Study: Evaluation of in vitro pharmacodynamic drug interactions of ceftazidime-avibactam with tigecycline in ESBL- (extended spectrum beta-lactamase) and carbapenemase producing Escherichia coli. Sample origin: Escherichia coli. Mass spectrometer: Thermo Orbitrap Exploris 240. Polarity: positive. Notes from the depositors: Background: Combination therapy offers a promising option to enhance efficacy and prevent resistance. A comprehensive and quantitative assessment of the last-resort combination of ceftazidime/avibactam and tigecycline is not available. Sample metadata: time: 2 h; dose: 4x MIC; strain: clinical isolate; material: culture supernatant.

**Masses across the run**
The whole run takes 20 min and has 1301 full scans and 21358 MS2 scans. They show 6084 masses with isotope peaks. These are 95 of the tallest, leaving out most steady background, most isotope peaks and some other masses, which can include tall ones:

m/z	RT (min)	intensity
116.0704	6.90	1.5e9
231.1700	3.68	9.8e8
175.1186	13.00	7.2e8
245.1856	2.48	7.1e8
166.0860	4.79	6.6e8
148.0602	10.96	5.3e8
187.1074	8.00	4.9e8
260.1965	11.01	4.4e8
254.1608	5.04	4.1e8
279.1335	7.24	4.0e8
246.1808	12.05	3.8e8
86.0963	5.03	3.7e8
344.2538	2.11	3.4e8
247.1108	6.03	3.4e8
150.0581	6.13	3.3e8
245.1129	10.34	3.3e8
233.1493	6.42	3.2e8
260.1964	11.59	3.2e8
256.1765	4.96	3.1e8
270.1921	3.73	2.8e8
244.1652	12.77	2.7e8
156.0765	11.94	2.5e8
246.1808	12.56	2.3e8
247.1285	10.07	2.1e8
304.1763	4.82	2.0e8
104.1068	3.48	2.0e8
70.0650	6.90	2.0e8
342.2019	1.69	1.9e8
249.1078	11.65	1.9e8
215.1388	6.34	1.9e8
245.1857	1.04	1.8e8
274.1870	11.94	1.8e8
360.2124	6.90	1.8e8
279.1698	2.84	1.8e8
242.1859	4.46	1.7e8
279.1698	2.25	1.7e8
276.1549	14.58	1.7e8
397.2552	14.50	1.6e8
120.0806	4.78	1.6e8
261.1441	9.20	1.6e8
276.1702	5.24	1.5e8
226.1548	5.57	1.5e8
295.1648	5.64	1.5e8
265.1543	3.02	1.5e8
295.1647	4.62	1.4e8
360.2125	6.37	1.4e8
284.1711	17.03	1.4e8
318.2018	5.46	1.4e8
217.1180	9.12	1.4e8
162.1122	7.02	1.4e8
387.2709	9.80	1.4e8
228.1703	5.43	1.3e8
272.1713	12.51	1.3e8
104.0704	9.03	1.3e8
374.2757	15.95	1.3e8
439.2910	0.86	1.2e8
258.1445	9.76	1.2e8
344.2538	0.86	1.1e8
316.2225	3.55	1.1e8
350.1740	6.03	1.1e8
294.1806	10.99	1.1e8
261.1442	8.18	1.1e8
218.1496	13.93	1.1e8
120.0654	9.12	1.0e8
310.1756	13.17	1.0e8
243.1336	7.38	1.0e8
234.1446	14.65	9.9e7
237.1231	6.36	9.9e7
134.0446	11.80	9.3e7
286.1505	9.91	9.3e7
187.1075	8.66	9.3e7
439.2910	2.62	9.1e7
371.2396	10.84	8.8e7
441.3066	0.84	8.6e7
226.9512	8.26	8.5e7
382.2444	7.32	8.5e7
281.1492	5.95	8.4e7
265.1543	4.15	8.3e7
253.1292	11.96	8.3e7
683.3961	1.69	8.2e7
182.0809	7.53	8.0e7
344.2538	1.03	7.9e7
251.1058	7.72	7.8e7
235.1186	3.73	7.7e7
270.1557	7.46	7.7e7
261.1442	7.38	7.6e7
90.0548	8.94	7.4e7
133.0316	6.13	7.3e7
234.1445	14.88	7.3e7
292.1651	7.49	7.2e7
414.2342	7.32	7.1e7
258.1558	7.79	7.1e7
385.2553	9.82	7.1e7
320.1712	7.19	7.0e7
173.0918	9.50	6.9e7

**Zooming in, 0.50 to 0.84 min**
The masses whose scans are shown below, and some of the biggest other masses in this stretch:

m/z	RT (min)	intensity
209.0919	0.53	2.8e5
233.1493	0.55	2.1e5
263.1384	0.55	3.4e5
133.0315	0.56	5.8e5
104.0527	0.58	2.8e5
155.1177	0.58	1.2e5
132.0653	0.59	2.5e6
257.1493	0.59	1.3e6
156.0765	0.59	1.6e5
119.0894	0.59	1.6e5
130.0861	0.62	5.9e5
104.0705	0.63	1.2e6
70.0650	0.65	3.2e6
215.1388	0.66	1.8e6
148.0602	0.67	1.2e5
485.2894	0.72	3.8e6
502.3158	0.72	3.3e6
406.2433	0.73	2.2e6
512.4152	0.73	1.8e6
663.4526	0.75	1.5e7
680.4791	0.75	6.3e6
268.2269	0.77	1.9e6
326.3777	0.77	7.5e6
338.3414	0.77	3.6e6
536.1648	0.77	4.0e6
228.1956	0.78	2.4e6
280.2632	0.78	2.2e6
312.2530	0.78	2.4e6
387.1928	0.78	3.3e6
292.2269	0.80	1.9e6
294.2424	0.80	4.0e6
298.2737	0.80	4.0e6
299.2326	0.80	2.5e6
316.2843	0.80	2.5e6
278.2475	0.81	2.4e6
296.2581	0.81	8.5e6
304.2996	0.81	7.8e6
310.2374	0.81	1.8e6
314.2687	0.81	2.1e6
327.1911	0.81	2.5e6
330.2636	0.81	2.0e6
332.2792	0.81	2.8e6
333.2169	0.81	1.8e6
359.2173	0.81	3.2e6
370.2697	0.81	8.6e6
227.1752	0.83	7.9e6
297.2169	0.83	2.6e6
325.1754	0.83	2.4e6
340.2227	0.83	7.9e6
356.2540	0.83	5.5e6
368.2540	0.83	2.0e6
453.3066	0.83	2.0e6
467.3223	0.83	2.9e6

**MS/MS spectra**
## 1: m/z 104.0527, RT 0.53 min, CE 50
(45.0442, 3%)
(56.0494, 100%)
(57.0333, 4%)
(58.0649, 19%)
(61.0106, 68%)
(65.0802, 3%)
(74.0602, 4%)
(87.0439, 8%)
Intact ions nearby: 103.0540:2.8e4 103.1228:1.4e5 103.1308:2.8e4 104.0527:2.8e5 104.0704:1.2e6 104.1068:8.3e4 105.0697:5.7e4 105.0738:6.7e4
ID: Likely formula C4H9NS ([M+H]+, ion C4H10NS+).
Assigned peaks:
m/z 61.0106 C2H5S+ (C2H5N lost)
m/z 58.0649 C3H8N+ (CH2S lost)
m/z 56.0494 C3H6N+ (CH4S lost)
Possible structures for C4H9NS [M+H]+ (probability):
CSCCC=N (in silico), p=17%
1-(methylsulfanylmethyl)aziridine, CSCN1CC1, p=10%
N-(methylsulfanylmethyl)ethenamine, C=CNCSC, p=5%
not listed, p=68%

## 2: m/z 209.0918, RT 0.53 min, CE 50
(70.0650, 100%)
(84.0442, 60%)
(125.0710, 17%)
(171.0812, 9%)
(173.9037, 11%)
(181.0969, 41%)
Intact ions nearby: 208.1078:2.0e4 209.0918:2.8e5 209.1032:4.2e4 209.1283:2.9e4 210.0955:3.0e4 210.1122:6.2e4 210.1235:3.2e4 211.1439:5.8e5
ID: The ion is C10H13N2O3+. Likely class: Carboxylic acids and derivatives.
Assigned peaks:
m/z 181.0969 C9H13N2O2+ (CO lost)
m/z 125.0710 C6H9N2O+ (C4H4O2 lost)
m/z 84.0442 C4H6NO+
m/z 70.0650 C4H8N+
Possible structures (probability):
1,7-diazatricyclo[7.3.0.03,7]dodecane-2,6,8-trione, O=C1C2CCC(=O)N2C(=O)C2CCCN12 as [M+H]+, p=21%
Cyclo(Pro-Glu), O=C(O)CCC1NC(=O)C2CCCN2C1=O as [M+H-H2O]+, p=10%
PyroGlu-Pro, O=C1CCC(C(=O)N2CCCC2C(=O)O)N1 as [M+H-H2O]+, p=6%
not listed, p=63%

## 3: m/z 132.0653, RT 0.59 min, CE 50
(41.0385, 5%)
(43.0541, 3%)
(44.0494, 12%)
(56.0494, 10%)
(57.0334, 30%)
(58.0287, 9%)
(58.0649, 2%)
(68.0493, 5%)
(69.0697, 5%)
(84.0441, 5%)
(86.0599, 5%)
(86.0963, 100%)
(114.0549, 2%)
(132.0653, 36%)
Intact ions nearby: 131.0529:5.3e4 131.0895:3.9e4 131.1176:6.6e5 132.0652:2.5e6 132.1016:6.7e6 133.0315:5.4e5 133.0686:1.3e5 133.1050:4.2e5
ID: The ion is C5H10NO3+. Much of the strong signal is not assigned to this ion. The spectrum may be mixed.

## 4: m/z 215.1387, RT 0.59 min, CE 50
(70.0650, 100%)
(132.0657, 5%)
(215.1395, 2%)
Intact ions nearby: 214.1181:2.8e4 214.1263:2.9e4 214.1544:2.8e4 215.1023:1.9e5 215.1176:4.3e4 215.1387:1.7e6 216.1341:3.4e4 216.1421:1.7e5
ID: Likely H-Pro-Val-OH, CC(C)C(NC(=O)C1CCCN1)C(=O)O or a close isomer (C10H18N2O3, [M+H]+).
Assigned peaks:
m/z 215.1395 C10H19N2O3+ precursor
m/z 132.0657 C5H10NO3+ (C5H9N lost)
m/z 70.0650 C4H8N+

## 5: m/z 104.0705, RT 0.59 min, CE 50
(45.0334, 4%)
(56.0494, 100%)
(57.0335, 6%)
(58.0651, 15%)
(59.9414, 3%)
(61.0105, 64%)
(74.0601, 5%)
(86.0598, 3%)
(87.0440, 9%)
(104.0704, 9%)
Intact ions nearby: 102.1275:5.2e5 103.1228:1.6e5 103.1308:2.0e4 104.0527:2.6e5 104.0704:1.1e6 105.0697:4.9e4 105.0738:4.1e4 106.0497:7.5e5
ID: Likely formula C4H9NO2 ([M+H]+, ion C4H10NO2+).
Assigned peaks:
m/z 104.0704 C4H10NO2+ precursor
m/z 87.0440 C4H7O2+ (NH3 lost)
m/z 74.0601 C3H8NO+ (CH2O lost)
m/z 58.0651 C3H8N+ (CH2O2 lost)
m/z 57.0335 C3H5O+ (CH5NO lost)
m/z 56.0494 C3H6N+ (CH4O2 lost)
m/z 45.0334 C2H5O+ (C2H5NO lost)
Possible structures for C4H9NO2 [M+H]+ (probability):
(3-aminooxetan-3-yl)methanol, NC1(CO)COC1, p=11%
not listed, p=89%

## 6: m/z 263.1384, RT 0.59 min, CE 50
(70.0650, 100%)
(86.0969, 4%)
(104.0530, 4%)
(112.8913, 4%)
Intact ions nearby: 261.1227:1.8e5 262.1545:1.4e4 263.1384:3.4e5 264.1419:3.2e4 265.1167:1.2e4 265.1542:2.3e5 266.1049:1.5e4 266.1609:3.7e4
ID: Likely formula C14H18N2O3 ([M+H]+, ion C14H19N2O3+). This scan alone may not settle the call.
Assigned peaks:
m/z 86.0969 C5H12N+
m/z 70.0650 C4H8N+
Possible structures for C14H18N2O3 [M+H]+ (probability):
Prolylyphenylalanine, O=C(O)C(Cc1ccccc1)NC(=O)C1CCCN1, p=10%
not listed, p=90%

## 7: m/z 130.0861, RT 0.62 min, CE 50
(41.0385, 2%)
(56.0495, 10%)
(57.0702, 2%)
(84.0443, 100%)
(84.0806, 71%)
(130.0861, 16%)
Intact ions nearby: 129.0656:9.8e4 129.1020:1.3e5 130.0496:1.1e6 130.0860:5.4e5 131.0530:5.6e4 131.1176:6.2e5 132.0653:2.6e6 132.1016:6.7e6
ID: Tentatively Pipecolic acid, O=C(O)C1CCCCN1 (C6H11NO2, [M+H]+). Likely class: Carboxylic acids and derivatives. The spectrum may be mixed.
Assigned peaks:
m/z 130.0861 C6H12NO2+ precursor
m/z 84.0806 C5H10N+ (CH2O2 lost)
m/z 84.0443 C4H6NO+ (C2H6O lost)
m/z 56.0495 C3H6N+ (C3H6O2 lost)
Possible structures for C6H11NO2 [M+H]+ (probability):
Pipecolic acid, O=C(O)C1CCCCN1, p=70%
not listed, p=30%

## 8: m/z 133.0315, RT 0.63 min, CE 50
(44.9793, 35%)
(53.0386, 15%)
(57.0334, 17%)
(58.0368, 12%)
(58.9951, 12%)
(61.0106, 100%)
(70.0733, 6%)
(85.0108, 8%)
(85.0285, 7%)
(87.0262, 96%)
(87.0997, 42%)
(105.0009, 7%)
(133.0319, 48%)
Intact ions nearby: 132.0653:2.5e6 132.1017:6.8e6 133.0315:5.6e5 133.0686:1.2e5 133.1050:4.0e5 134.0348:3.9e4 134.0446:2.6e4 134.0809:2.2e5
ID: Likely formula C5H8O2S ([M+H]+, ion C5H9O2S+). The spectrum may be mixed.
Assigned peaks:
m/z 133.0319 C5H9O2S+ precursor
m/z 105.0009 C3H5O2S+ (C2H4 lost)
m/z 87.0262 C4H7S+ (CH2O2 lost)
m/z 85.0285 C4H5O2+ (CH4S lost)
m/z 85.0108 C4H5S+ (CH4O2 lost)
m/z 61.0106 C2H5S+ (C3H4O2 lost)
m/z 58.9951 C2H3S+ (C3H6O2 lost)
m/z 57.0334 C3H5O+ (C2H4OS lost)
m/z 53.0386 C4H5+ (CH4O2S lost)
m/z 44.9793 CHS+ (C4H8O2 lost)
Possible structures for C5H8O2S [M+H]+ (probability):
3-methylsulfanyloxolan-2-one, CSC1CCOC1=O, p=19%
not listed, p=81%

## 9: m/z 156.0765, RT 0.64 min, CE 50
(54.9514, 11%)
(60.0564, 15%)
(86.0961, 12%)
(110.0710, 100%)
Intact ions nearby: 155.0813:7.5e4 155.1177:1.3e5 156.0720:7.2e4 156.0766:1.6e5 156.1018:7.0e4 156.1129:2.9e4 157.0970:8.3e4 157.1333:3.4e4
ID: Likely formula C6H9N3O2 ([M+H]+, ion C6H10N3O2+). The spectrum may be mixed.
Assigned peaks:
m/z 110.0710 C5H8N3+ (CH2O2 lost)
Possible structures for C6H9N3O2 [M+H]+ (probability):
histidine, NC(Cc1c[nH]cn1)C(=O)O, p=37%
not listed, p=63%

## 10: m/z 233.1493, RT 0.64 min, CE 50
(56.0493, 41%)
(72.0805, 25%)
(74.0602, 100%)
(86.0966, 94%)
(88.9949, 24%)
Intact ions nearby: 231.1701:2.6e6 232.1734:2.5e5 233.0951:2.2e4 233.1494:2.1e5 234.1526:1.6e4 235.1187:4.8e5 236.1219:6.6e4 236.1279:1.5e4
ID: Likely formula C10H20N2O4 ([M+H]+, ion C10H21N2O4+). Likely class: Carboxylic acids and derivatives.
Assigned peaks:
m/z 86.0966 C5H12N+
m/z 74.0602 C3H8NO+
m/z 72.0805 C4H10N+
m/z 56.0493 C3H6N+

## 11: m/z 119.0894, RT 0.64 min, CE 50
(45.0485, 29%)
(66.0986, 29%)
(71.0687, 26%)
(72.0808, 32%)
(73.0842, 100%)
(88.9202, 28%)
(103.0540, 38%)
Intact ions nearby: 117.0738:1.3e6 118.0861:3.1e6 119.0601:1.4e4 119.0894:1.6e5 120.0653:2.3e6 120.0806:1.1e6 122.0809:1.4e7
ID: The ion is C5H12NO2+. What was isolated is the M+1 isotope of that ion.

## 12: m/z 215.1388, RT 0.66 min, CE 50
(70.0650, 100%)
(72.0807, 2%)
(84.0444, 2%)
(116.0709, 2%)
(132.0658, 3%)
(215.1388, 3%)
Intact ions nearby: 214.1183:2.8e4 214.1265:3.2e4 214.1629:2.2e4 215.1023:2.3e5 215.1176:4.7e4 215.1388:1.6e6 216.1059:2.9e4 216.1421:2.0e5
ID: Likely H-Pro-Val-OH, CC(C)C(NC(=O)C1CCCN1)C(=O)O or a close isomer (C10H18N2O3, [M+H]+). Likely class: Carboxylic acids and derivatives.
Assigned peaks:
m/z 215.1388 C10H19N2O3+ precursor
m/z 70.0650 C4H8N+

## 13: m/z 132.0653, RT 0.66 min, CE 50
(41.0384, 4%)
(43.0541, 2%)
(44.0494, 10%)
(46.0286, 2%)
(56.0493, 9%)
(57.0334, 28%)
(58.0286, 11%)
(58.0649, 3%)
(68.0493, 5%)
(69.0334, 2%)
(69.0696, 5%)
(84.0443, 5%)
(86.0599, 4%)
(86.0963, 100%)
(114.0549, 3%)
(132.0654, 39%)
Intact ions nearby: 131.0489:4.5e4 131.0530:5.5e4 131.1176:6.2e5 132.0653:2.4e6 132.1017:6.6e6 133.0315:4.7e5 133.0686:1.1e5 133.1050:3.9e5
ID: The ion is C5H10NO3+. Much of the strong signal is not assigned to this ion. The spectrum may be mixed.

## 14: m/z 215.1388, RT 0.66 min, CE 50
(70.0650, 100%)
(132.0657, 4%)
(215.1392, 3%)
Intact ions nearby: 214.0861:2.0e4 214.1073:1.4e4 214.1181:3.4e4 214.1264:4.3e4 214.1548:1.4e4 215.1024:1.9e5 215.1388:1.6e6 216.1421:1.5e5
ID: Likely H-Pro-Val-OH, CC(C)C(NC(=O)C1CCCN1)C(=O)O or a close isomer (C10H18N2O3, [M+H]+). Likely class: Carboxylic acids and derivatives.
Assigned peaks:
m/z 215.1392 C10H19N2O3+ precursor
m/z 70.0650 C4H8N+

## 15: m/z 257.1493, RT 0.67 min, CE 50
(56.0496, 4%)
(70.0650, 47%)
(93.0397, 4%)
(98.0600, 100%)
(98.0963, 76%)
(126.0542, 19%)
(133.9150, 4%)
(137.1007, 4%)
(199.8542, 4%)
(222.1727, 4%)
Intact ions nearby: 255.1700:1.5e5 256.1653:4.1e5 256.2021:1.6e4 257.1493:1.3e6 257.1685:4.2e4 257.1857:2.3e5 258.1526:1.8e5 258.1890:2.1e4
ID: Likely formula C12H20N2O4 ([M+H]+, ion C12H21N2O4+). Likely class: Carboxylic acids and derivatives.
Assigned peaks:
m/z 126.0542 C6H8NO2+
m/z 98.0963 C6H12N+
m/z 98.0600 C5H8NO+
m/z 70.0650 C4H8N+
m/z 56.0496 C3H6N+
Possible structures for C12H20N2O4 [M+H]+ (probability):
CCC(C)C(NC(=O)CN1CCCC1=O)C(=O)O, p=10%
CC(C)CC(NC(=O)C1CCCN1C=O)C(=O)O (in silico), p=6%
CCC(C)C(NC(=O)C1CCCN1C=O)C(=O)O (in silico), p=5%
CC(C)CC(NC(=O)CN1CCCC1=O)C(=O)O, p=3%
not listed, p=76%

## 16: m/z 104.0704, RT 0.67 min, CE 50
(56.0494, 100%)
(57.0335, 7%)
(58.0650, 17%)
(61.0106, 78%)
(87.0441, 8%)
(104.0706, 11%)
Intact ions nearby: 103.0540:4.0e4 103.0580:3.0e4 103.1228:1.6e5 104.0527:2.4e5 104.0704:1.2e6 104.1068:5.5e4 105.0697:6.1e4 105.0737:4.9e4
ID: Likely formula C4H9NO2 ([M+H]+, ion C4H10NO2+).
Assigned peaks:
m/z 104.0706 C4H10NO2+ precursor
m/z 87.0441 C4H7O2+ (NH3 lost)
m/z 58.0650 C3H8N+ (CH2O2 lost)
m/z 57.0335 C3H5O+ (CH5NO lost)
m/z 56.0494 C3H6N+ (CH4O2 lost)
Possible structures for C4H9NO2 [M+H]+ (probability):
(3-aminooxetan-3-yl)methanol, NC1(CO)COC1, p=11%
not listed, p=89%

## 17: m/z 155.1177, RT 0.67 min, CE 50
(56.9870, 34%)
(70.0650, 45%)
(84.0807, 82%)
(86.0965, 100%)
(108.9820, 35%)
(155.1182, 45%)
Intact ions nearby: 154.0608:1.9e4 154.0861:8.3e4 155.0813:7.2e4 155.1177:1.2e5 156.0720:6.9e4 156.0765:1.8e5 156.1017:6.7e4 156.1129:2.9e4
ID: Likely formula C8H14N2O ([M+H]+, ion C8H15N2O+).
Assigned peaks:
m/z 155.1182 C8H15N2O+ precursor
m/z 86.0965 C5H12N+ (C3H3NO lost)
m/z 84.0807 C5H10N+ (C3H5NO lost)
m/z 70.0650 C4H8N+ (C4H7NO lost)
Possible structures for C8H14N2O [M+H]+ (probability):
1-[2-(methylamino)pyrrolidin-1-yl]prop-2-en-1-one, C=CC(=O)N1CCCC1NC, p=7%
1-piperidin-1-yliminopropan-2-one, CC(=O)C=NN1CCCCC1, p=3%
not listed, p=90%

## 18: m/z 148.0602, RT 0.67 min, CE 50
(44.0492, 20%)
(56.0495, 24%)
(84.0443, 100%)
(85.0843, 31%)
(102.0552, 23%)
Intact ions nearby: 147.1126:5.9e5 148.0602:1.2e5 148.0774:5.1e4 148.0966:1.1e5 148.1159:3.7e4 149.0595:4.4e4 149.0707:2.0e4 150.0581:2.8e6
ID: Likely formula C5H9NO4 ([M+H]+, ion C5H10NO4+). Likely class: Carboxylic acids and derivatives. The spectrum may be mixed.
Assigned peaks:
m/z 102.0552 C4H8NO2+ (CH2O2 lost)
m/z 84.0443 C4H6NO+ (CH2O2 + H2O lost)
m/z 56.0495 C3H6N+ (C2H4O4 lost)
m/z 44.0492 C2H6N+
Possible structures for C5H9NO4 [M+H]+ (probability):
glutamic acid, NC(CCC(=O)O)C(=O)O, p=49%
4-Hydroxyglutamate semialdehyde, NC(CC(O)C=O)C(=O)O, p=4%
not listed, p=47%

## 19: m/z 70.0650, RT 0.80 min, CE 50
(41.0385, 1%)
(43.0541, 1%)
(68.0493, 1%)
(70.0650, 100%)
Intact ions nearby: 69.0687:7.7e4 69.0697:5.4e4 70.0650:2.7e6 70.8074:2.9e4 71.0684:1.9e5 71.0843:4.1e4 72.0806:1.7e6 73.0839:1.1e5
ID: The ion is C4H8N+.
Assigned peaks:
m/z 70.0650 C4H8N+ precursor
m/z 43.0541 C3H7+ (HCN lost)
m/z 41.0385 C3H5+ (CH3N lost)

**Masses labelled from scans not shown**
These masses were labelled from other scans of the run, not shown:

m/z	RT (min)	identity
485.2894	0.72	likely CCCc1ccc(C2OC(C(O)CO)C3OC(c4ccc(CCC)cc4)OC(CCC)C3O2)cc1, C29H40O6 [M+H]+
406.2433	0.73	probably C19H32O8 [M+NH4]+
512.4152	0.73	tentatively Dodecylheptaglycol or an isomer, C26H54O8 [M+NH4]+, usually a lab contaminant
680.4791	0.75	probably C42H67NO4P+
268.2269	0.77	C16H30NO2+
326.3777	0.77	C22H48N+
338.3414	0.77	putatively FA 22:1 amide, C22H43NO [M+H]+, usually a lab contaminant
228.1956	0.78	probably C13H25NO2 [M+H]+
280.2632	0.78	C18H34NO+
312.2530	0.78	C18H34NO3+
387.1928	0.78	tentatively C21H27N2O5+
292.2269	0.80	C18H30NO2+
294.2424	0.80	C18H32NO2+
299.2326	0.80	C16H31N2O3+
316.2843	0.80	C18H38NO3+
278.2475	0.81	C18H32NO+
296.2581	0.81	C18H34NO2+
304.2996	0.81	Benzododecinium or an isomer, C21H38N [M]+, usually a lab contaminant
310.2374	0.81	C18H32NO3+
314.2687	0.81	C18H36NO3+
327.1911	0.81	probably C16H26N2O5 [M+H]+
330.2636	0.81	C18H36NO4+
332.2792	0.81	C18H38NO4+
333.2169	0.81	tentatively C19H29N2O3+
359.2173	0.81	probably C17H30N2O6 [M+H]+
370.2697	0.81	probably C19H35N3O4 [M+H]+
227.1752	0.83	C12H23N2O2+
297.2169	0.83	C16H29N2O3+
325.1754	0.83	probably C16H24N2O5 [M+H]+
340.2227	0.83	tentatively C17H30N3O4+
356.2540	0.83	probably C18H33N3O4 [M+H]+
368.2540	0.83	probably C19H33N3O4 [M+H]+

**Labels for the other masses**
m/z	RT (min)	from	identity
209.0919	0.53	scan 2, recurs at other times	C10H13N2O3+ (perhaps background, or a peak's tail)
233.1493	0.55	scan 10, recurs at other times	probably C10H20N2O4 [M+H]+ (perhaps background, or a peak's tail)
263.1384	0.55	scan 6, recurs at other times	probably C14H18N2O3 [M+H]+ (perhaps background, or a peak's tail)
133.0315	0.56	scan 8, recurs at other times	probably C5H8O2S [M+H]+ (the spectrum may be mixed) (perhaps background, or a peak's tail)
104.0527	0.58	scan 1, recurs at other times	probably C4H9NS [M+H]+ (perhaps background, or a peak's tail)
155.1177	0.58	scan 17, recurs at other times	probably C8H14N2O [M+H]+ (perhaps background, or a peak's tail)
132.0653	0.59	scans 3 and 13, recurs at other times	probably C5H10NO3+ (the spectrum may be mixed) (perhaps background, or a peak's tail)
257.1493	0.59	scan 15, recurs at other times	probably C12H20N2O4 [M+H]+ (perhaps background, or a peak's tail)
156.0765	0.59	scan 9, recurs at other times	probably C6H9N3O2 [M+H]+ (the spectrum may be mixed) (perhaps background, or a peak's tail)
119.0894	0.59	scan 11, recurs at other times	perhaps an isotope peak of C5H12NO2+ (perhaps background, or a peak's tail)
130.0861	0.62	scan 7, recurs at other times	tentatively Pipecolic acid, C6H11NO2 [M+H]+ (the spectrum may be mixed) (perhaps background, or a peak's tail)
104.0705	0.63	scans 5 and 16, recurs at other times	probably C4H9NO2 [M+H]+ (perhaps background, or a peak's tail)
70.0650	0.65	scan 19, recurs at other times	C4H8N+ (perhaps background, or a peak's tail)
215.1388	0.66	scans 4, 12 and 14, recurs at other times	likely H-Pro-Val-OH or an isomer, C10H18N2O3 [M+H]+ (perhaps background, or a peak's tail)
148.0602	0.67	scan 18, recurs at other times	probably C5H9NO4 [M+H]+ (the spectrum may be mixed) (perhaps background, or a peak's tail)
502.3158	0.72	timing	probably [M+NH4]+ of the molecule that gives 485.2894 (C29H40O6)
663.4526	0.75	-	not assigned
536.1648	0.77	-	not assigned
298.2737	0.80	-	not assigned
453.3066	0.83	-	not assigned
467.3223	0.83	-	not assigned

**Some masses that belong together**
- At 0.72 min, 2 masses probably come from one molecule, likely CCCc1ccc(C2OC(C(O)CO)C3OC(c4ccc(CCC)cc4)OC(CCC)C3O2)cc1 (C29H40O6): 485.2894 [M+H]+ and 502.3158 [M+NH4]+.